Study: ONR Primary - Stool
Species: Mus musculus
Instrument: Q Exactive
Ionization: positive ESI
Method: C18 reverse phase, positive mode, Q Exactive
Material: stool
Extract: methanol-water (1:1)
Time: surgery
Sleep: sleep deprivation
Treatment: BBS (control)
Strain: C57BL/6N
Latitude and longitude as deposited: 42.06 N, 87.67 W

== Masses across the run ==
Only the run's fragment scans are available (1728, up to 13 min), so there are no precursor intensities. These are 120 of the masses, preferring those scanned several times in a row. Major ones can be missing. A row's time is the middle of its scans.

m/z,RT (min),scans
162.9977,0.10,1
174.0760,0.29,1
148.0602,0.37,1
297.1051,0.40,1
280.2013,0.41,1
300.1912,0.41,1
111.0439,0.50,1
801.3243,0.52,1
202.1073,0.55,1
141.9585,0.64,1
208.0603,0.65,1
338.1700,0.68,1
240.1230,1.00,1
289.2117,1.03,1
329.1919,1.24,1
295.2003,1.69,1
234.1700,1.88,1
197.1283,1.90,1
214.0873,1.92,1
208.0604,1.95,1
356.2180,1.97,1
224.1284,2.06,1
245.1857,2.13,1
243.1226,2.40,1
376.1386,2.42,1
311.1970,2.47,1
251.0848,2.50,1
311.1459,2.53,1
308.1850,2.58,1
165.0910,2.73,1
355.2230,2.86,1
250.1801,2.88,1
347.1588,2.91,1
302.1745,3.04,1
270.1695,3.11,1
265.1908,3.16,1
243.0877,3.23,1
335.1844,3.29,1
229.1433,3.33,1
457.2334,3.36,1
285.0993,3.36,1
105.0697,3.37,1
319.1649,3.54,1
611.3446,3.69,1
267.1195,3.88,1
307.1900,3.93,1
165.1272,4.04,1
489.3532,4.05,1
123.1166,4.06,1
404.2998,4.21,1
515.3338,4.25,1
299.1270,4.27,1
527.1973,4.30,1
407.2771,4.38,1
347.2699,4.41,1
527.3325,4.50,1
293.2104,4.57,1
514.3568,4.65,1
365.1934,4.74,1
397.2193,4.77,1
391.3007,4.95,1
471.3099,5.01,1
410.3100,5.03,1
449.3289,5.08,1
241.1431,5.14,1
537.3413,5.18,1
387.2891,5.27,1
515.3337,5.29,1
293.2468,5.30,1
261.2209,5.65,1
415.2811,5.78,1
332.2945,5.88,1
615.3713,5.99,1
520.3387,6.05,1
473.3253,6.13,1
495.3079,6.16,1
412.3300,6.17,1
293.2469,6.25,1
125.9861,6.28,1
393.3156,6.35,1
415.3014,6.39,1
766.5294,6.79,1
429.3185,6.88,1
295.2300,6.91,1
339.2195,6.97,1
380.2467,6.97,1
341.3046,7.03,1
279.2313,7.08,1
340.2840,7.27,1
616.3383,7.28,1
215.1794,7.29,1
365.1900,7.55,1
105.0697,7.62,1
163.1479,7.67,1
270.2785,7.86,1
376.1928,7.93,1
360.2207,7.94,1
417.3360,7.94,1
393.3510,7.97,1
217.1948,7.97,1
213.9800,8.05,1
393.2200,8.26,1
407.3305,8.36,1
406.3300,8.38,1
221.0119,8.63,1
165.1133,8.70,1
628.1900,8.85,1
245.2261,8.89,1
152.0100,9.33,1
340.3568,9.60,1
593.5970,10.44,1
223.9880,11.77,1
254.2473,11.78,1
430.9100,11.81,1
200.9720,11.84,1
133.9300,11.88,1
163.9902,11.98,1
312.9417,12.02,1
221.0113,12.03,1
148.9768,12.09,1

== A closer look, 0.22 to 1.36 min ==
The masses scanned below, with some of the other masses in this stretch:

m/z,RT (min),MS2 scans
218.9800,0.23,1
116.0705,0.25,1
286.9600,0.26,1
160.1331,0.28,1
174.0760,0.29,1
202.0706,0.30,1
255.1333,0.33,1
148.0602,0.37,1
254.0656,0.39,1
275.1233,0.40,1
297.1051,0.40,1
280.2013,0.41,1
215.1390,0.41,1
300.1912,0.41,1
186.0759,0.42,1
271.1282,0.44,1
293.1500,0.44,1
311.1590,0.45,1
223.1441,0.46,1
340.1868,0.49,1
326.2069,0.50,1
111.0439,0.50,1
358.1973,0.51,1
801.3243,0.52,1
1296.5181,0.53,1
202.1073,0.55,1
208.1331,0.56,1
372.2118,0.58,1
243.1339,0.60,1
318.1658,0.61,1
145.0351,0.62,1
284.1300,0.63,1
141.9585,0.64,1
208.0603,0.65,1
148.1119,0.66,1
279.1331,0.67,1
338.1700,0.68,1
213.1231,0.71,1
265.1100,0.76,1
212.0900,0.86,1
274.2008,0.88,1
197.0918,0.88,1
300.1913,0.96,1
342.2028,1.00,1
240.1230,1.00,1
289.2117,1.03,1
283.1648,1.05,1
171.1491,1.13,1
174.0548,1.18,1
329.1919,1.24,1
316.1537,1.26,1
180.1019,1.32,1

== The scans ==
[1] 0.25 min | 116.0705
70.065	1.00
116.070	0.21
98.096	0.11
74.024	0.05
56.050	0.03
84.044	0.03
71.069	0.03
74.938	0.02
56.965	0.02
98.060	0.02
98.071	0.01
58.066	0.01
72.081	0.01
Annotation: Composition C5H10NO2+; not identified further. Class: Carboxylic acids and derivatives.
Fragment ions: 70.065: C4H8N+; 74.024: C2H4NO2+; 116.070: C5H10NO2+ precursor

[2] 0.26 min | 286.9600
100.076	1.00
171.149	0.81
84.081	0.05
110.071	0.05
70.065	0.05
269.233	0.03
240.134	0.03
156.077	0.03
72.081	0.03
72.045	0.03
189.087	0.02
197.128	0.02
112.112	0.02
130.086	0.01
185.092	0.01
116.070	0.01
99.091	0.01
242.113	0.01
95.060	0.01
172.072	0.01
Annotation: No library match. No formula scored well. Small ions: 84.081 C5H10N+.

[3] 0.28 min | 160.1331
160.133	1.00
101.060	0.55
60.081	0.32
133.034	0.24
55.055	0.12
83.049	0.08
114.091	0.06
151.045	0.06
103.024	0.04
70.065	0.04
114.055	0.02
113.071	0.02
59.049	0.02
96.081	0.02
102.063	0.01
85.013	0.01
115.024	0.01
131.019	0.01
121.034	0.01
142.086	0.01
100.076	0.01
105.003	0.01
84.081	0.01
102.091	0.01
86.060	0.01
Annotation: Composition C8H18NO2+; not identified further.
Fragment ions: 55.055: C4H7+; 60.081: C3H10N+; 70.065: C4H8N+; 83.049: C5H7O+; 101.060: C5H9O2+; 114.091: C6H12NO+; 160.133: C8H18NO2+ precursor

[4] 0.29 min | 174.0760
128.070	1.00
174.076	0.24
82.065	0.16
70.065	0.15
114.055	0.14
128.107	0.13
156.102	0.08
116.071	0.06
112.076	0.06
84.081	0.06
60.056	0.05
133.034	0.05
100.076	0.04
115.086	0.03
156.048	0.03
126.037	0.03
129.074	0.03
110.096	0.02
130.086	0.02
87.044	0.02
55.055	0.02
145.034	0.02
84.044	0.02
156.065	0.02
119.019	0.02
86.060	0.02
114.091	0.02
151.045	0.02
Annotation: C7H12NO4+; most likely C7H11NO4 as [M+H]+. No structure assigned. Class: Carboxylic acids and derivatives.
Fragment ions: 70.065: C4H8N+; 82.065: C5H8N+; 84.081: C5H10N+; 100.076: C5H10NO+; 112.076: C6H10NO+; 114.055: C5H8NO2+; 116.071: C5H10NO2+; 128.070: C6H10NO2+; 174.076: C7H12NO4+ precursor
Candidates for C7H11NO4 [M+H]+, with the chance of each: 14% 2,6-Piperidinedicarboxylic acid, O=C(O)C1CCCC(C(=O)O)N1; 86% something else

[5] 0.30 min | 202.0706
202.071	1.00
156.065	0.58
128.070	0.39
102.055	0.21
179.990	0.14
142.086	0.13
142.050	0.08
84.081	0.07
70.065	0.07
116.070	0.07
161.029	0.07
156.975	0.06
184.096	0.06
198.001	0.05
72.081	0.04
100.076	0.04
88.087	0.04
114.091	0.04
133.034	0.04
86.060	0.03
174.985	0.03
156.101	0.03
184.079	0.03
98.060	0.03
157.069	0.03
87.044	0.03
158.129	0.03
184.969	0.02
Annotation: C8H12NO5+; most likely C8H11NO5 as [M+H]+. No structure assigned. Class: Carboxylic acids and derivatives.
Fragment ions: 70.065: C4H8N+; 72.081: C4H10N+; 84.081: C5H10N+; 86.060: C4H8NO+; 87.044: C4H7O2+; 98.060: C5H8NO+; 100.076: C5H10NO+; 102.055: C4H8NO2+; 114.091: C6H12NO+; 116.070: C5H10NO2+; 128.070: C6H10NO2+; 142.050: C6H8NO3+; 156.065: C7H10NO3+; 202.071: C8H12NO5+ precursor

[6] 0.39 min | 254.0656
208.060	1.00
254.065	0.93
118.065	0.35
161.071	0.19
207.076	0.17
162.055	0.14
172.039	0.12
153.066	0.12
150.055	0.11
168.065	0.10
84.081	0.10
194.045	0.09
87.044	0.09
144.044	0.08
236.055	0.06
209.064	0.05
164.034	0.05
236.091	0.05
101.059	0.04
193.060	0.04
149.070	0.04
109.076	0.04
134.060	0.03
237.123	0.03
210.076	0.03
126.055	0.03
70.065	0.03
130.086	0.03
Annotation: C11H12NO6+; most likely C11H11NO6 as [M+H]+. No structure assigned.
Fragment ions: 87.044: C4H7O2+; 101.059: C5H9O2+; 118.065: C8H8N+; 144.044: C9H6NO+; 150.055: C8H8NO2+; 162.055: C9H8NO2+; 164.034: C8H6NO3+; 168.065: C8H10NO3+; 172.039: C10H6NO2+; 194.045: C9H8NO4+; 208.060: C10H10NO4+; 236.055: C11H10NO5+; 254.065: C11H12NO6+ precursor

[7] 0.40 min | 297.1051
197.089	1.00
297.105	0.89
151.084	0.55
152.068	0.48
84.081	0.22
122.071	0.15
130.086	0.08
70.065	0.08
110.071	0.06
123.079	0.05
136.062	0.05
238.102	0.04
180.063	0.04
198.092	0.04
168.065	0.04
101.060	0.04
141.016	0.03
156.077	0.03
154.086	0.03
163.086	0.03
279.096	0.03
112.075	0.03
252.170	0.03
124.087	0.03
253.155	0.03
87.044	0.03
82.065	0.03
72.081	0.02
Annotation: C11H18N2NaO6+; most likely C11H18N2O6 as [M+Na]+. No structure assigned. Class: Carboxylic acids and derivatives.
Fragment ions: 70.065: C4H8N+; 84.081: C5H10N+; 130.086: C6H12NO2+; 151.084: C6H12N2NaO+; 152.068: C6H11NNaO2+; 168.065: C8H10NO3+; 180.063: C7H11NNaO3+; 197.089: C7H14N2NaO3+; 297.105: C11H18N2NaO6+ precursor

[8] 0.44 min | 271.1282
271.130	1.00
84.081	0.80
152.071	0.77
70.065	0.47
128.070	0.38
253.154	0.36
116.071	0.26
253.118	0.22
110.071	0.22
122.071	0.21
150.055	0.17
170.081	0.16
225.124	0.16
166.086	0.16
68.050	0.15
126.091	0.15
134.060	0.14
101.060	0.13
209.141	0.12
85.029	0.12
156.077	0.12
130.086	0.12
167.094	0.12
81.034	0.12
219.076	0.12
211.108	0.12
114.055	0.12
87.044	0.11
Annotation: Best ion formula, uncertain: C12H19N2O5+. This ion alone may not settle the call.
Fragment ions: 68.050: C4H6N+; 70.065: C4H8N+; 81.034: C5H5O+; 84.081: C5H10N+; 85.029: C4H5O2+; 87.044: C4H7O2+; 101.060: C5H9O2+; 114.055: C5H8NO2+; 116.071: C5H10NO2+; 126.091: C7H12NO+; 128.070: C6H10NO2+; 130.086: C6H12NO2+; 134.060: C8H8NO+; 150.055: C8H8NO2+; 152.071: C8H10NO2+; 166.086: C9H12NO2+; 167.094: C9H13NO2+•; 170.081: C8H12NO3+; 211.108: C10H15N2O3+; 219.076: C11H11N2O3+; 225.124: C11H17N2O3+; 253.118: C12H17N2O4+; 271.130: C12H19N2O5+ precursor

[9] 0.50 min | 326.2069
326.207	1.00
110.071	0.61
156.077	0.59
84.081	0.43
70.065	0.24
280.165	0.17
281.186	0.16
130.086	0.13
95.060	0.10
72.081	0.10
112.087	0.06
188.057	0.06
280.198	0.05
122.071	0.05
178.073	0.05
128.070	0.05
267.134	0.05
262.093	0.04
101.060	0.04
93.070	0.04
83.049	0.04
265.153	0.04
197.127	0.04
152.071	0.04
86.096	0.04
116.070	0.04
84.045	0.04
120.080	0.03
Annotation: C16H28N3O4+; most likely C16H27N3O4 as [M+H]+. No structure assigned.
Fragment ions: 70.065: C4H8N+; 72.081: C4H10N+; 83.049: C5H7O+; 84.045: C4H6NO+; 84.081: C5H10N+; 86.096: C5H12N+; 93.070: C7H9+; 95.060: C5H7N2+; 101.060: C5H9O2+; 110.071: C5H8N3+; 112.087: C5H10N3+; 116.070: C5H10NO2+; 120.080: C8H10N+; 122.071: C6H8N3+; 128.070: C6H10NO2+; 130.086: C6H12NO2+; 152.071: C8H10NO2+; 156.077: C6H10N3O2+; 197.127: C10H17N2O2+; 267.134: C13H19N2O4+; 280.165: C14H22N3O3+; 281.186: C15H25N2O3+; 326.207: C16H28N3O4+ precursor
Candidates for C16H27N3O4 [M+H]+, with the chance of each: 9% O=C(CCCCCCCCCO)NC(Cc1cnc[nH]1)C(=O)O (in silico); 3% Leu-Pro-Pro, CC(C)CC(N)C(=O)N1CCCC1C(=O)N1CCCC1C(=O)O; 88% something else

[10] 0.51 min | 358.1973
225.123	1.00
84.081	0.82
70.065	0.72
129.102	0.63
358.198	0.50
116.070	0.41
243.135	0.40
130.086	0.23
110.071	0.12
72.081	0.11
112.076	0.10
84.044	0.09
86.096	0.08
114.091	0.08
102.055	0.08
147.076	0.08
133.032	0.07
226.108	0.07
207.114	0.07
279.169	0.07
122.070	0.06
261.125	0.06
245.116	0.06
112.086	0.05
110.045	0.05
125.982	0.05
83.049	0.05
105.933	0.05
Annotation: C16H28N3O6+; most likely C16H27N3O6 as [M+H]+. No structure assigned.
Fragment ions: 70.065: C4H8N+; 72.081: C4H10N+; 83.049: C5H7O+; 84.044: C4H6NO+; 84.081: C5H10N+; 86.096: C5H12N+; 102.055: C4H8NO2+; 110.045: C2H8NO4+; 110.071: C5H8N3+; 112.076: C6H10NO+; 112.086: C5H10N3+; 114.091: C6H12NO+; 116.070: C5H10NO2+; 122.070: C6H8N3+; 125.982: C4NO4+; 129.102: C6H13N2O+; 130.086: C6H12NO2+; 147.076: C5H11N2O3+; 225.123: C11H17N2O3+; 226.108: C11H16NO4+; 243.135: C11H19N2O4+; 358.198: C16H28N3O6+ precursor

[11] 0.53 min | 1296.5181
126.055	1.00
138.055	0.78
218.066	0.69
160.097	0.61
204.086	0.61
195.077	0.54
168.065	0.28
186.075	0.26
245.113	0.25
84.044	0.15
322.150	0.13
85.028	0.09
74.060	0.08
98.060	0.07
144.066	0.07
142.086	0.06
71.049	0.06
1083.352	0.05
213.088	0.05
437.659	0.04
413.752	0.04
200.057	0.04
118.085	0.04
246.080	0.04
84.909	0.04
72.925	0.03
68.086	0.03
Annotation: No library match. No formula scored well. Small ions: 168.065 C8H10NO3+, 160.097 C7H14NO3+, 144.066 C6H10NO3+, 142.086 C7H12NO2+, 138.055 C7H8NO2+, 126.055 C6H8NO2+, 98.060 C5H8NO+, 85.028 C4H5O2+, 84.044 C4H6NO+, 74.060 C3H8NO+, 71.049 C4H7O+.

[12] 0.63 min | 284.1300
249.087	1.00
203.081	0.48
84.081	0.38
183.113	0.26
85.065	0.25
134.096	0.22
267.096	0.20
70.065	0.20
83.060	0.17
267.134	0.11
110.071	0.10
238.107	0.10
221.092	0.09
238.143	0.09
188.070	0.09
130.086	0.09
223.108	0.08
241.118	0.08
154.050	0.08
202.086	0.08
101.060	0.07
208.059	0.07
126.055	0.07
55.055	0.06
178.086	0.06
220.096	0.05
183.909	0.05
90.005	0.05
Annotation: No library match. No formula scored well. Small ions: 154.050 C7H8NO3+, 134.096 C9H12N+, 130.086 C6H12NO2+, 101.060 C5H9O2+, 85.065 C5H9O+, 84.081 C5H10N+, 83.060 C4H7N2+, 70.065 C4H8N+, 55.055 C4H7+. Often a marker: 84.081 (lysine or pipecolate immonium), 70.065 (proline immonium); isomers are possible.

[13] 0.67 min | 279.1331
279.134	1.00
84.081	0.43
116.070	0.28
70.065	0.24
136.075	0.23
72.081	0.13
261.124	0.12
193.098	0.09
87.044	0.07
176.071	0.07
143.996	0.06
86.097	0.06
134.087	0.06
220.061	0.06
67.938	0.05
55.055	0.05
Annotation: C14H19N2O4+; most likely C14H18N2O4 as [M+H]+. No structure assigned. Class: Carboxylic acids and derivatives.
Fragment ions: 55.055: C4H7+; 70.065: C4H8N+; 72.081: C4H10N+; 84.081: C5H10N+; 86.097: C5H12N+; 87.044: C4H7O2+; 116.070: C5H10NO2+; 136.075: C8H10NO+; 176.071: C10H10NO2+; 193.098: C10H13N2O2+; 220.061: C11H10NO4+; 261.124: C14H17N2O3+; 279.134: C14H19N2O4+ precursor
Candidates for C14H18N2O4 [M+H]+, with the chance of each: 10% tyrosyl-proline, NC(Cc1ccc(O)cc1)C(=O)N1CCCC1C(=O)O; 90% something else

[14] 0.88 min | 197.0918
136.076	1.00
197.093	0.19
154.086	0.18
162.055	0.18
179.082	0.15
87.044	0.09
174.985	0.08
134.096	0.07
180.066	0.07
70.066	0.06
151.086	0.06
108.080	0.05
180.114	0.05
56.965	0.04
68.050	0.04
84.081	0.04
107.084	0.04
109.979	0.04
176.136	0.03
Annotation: C9H13N2O3+; most likely C9H12N2O3 as [M+H]+. No structure assigned.
Fragment ions: 70.066: C4H8N+; 87.044: C4H7O2+; 108.080: C7H10N+; 136.076: C8H10NO+; 151.086: C8H11N2O+; 154.086: C8H12NO2+; 162.055: C9H8NO2+; 179.082: C9H11N2O2+; 180.066: C9H10NO3+; 197.093: C9H13N2O3+ precursor
Candidates for C9H12N2O3 [M+H]+, with the chance of each: 10% NC(=O)c1ccn(CCCC(=O)O)c1 (in silico); 4% NC(=O)c1cccn1CCCC(=O)O (in silico); 86% something else

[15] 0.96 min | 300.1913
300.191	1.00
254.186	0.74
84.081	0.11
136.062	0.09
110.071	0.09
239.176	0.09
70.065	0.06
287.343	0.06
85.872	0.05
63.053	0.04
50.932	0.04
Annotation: Composition C14H26N3O4+; not identified further.
Fragment ions: 70.065: C4H8N+; 84.081: C5H10N+; 110.071: C5H8N3+; 239.176: C13H23N2O2+; 254.186: C13H24N3O2+; 300.191: C14H26N3O4+ precursor

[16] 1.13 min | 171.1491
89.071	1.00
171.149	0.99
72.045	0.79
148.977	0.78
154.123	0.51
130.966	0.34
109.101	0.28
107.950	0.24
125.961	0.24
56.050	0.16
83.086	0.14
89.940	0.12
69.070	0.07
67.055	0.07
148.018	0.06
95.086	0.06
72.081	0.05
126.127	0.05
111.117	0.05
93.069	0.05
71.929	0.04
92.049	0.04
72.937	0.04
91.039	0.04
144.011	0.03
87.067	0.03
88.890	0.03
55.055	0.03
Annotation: C9H19N2O+; most likely C9H18N2O as [M+H]+. No structure assigned.
Fragment ions: 56.050: C3H6N+; 67.055: C5H7+; 69.070: C5H9+; 72.045: C3H6NO+; 72.081: C4H10N+; 83.086: C6H11+; 89.071: C3H9N2O+; 92.049: C6H6N+; 93.069: C7H9+; 95.086: C7H11+; 109.101: C8H13+; 111.117: C8H15+; 126.127: C8H16N+; 154.123: C9H16NO+; 171.149: C9H19N2O+ precursor
Candidates for C9H18N2O [M+H]+, with the chance of each: 43% 3-Cyclohexyl-1,1-dimethylurea, CN(C)C(=O)NC1CCCCC1; 57% something else

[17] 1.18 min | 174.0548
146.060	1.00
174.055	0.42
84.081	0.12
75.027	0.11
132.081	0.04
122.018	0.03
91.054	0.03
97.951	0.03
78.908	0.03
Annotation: Composition C10H8NO2+; not identified further.
Fragment ions: 146.060: C9H8NO+; 174.055: C10H8NO2+ precursor

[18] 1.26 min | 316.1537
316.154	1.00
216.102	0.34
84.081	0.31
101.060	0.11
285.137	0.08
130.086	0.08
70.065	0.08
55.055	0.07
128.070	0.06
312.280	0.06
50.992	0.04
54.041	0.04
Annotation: Composition C18H22NO4+; not identified further.
Fragment ions: 55.055: C4H7+; 70.065: C4H8N+; 84.081: C5H10N+; 101.060: C5H9O2+; 128.070: C6H10NO2+; 130.086: C6H12NO2+; 216.102: C13H14NO2+; 285.137: C17H19NO3+•; 316.154: C18H22NO4+ precursor

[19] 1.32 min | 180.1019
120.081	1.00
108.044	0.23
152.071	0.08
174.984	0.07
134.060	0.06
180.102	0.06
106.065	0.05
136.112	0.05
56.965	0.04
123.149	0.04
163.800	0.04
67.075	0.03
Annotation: C10H14NO2+; most likely C10H13NO2 as [M+H]+. No structure assigned.
Fragment ions: 106.065: C7H8N+; 108.044: C6H6NO+; 120.081: C8H10N+; 134.060: C8H8NO+; 136.112: C9H14N+; 152.071: C8H10NO2+; 180.102: C10H14NO2+ precursor
Candidates for C10H13NO2 [M+H]+, with the chance of each: 6% N-[4-(2-hydroxyethyl)phenyl]acetamide, CC(=O)Nc1ccc(CCO)cc1; 4% Methyl l-phenylalaninate, COC(=O)C(N)Cc1ccccc1; 90% something else

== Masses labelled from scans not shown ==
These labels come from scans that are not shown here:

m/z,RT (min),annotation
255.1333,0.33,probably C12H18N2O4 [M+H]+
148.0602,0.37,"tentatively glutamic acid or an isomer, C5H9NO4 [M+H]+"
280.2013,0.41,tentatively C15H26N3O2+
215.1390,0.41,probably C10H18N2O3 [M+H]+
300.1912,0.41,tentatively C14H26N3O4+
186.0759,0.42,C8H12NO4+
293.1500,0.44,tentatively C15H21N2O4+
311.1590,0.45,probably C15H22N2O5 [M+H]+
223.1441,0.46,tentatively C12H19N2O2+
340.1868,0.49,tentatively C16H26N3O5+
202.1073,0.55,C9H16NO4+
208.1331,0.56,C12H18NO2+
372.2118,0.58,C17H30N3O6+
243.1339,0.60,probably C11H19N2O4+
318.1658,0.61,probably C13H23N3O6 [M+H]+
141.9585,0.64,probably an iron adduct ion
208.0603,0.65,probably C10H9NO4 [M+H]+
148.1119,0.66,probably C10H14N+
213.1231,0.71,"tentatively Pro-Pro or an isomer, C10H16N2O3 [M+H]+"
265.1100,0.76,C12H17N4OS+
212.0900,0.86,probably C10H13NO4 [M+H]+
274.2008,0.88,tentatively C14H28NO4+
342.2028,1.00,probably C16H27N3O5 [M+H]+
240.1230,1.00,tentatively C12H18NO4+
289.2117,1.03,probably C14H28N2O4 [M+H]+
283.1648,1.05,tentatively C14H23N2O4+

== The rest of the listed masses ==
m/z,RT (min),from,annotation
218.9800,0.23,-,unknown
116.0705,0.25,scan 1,C5H10NO2+
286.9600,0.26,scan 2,unknown
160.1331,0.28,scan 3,C8H18NO2+
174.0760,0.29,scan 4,probably C7H11NO4 [M+H]+
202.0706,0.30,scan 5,probably C8H11NO5 [M+H]+
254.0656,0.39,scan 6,probably C11H11NO6 [M+H]+
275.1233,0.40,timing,probably [M+H]+ of the molecule that gives 297.1051 (C11H18N2O6)
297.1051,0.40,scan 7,probably C11H18N2O6 [M+Na]+
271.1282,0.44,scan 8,tentatively C12H19N2O5+
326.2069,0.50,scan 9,probably C16H27N3O4 [M+H]+
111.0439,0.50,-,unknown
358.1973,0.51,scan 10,probably C16H27N3O6 [M+H]+
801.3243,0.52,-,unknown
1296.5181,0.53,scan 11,unknown
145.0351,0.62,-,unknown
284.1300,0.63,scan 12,unknown
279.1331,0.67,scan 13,probably C14H18N2O4 [M+H]+
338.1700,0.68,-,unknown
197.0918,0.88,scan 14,probably C9H12N2O3 [M+H]+
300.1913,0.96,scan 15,C14H26N3O4+
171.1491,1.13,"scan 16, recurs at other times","probably C9H18N2O [M+H]+ (perhaps background, or a peak's tail)"
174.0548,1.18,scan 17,C10H8NO2+
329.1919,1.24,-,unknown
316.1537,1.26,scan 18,C18H22NO4+
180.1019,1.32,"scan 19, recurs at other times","probably C10H13NO2 [M+H]+ (perhaps background, or a peak's tail)"

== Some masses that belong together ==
- At 0.40 min, 2 masses probably come from one molecule, C11H18N2O6: 297.1051 [M+Na]+ and 275.1233 [M+H]+.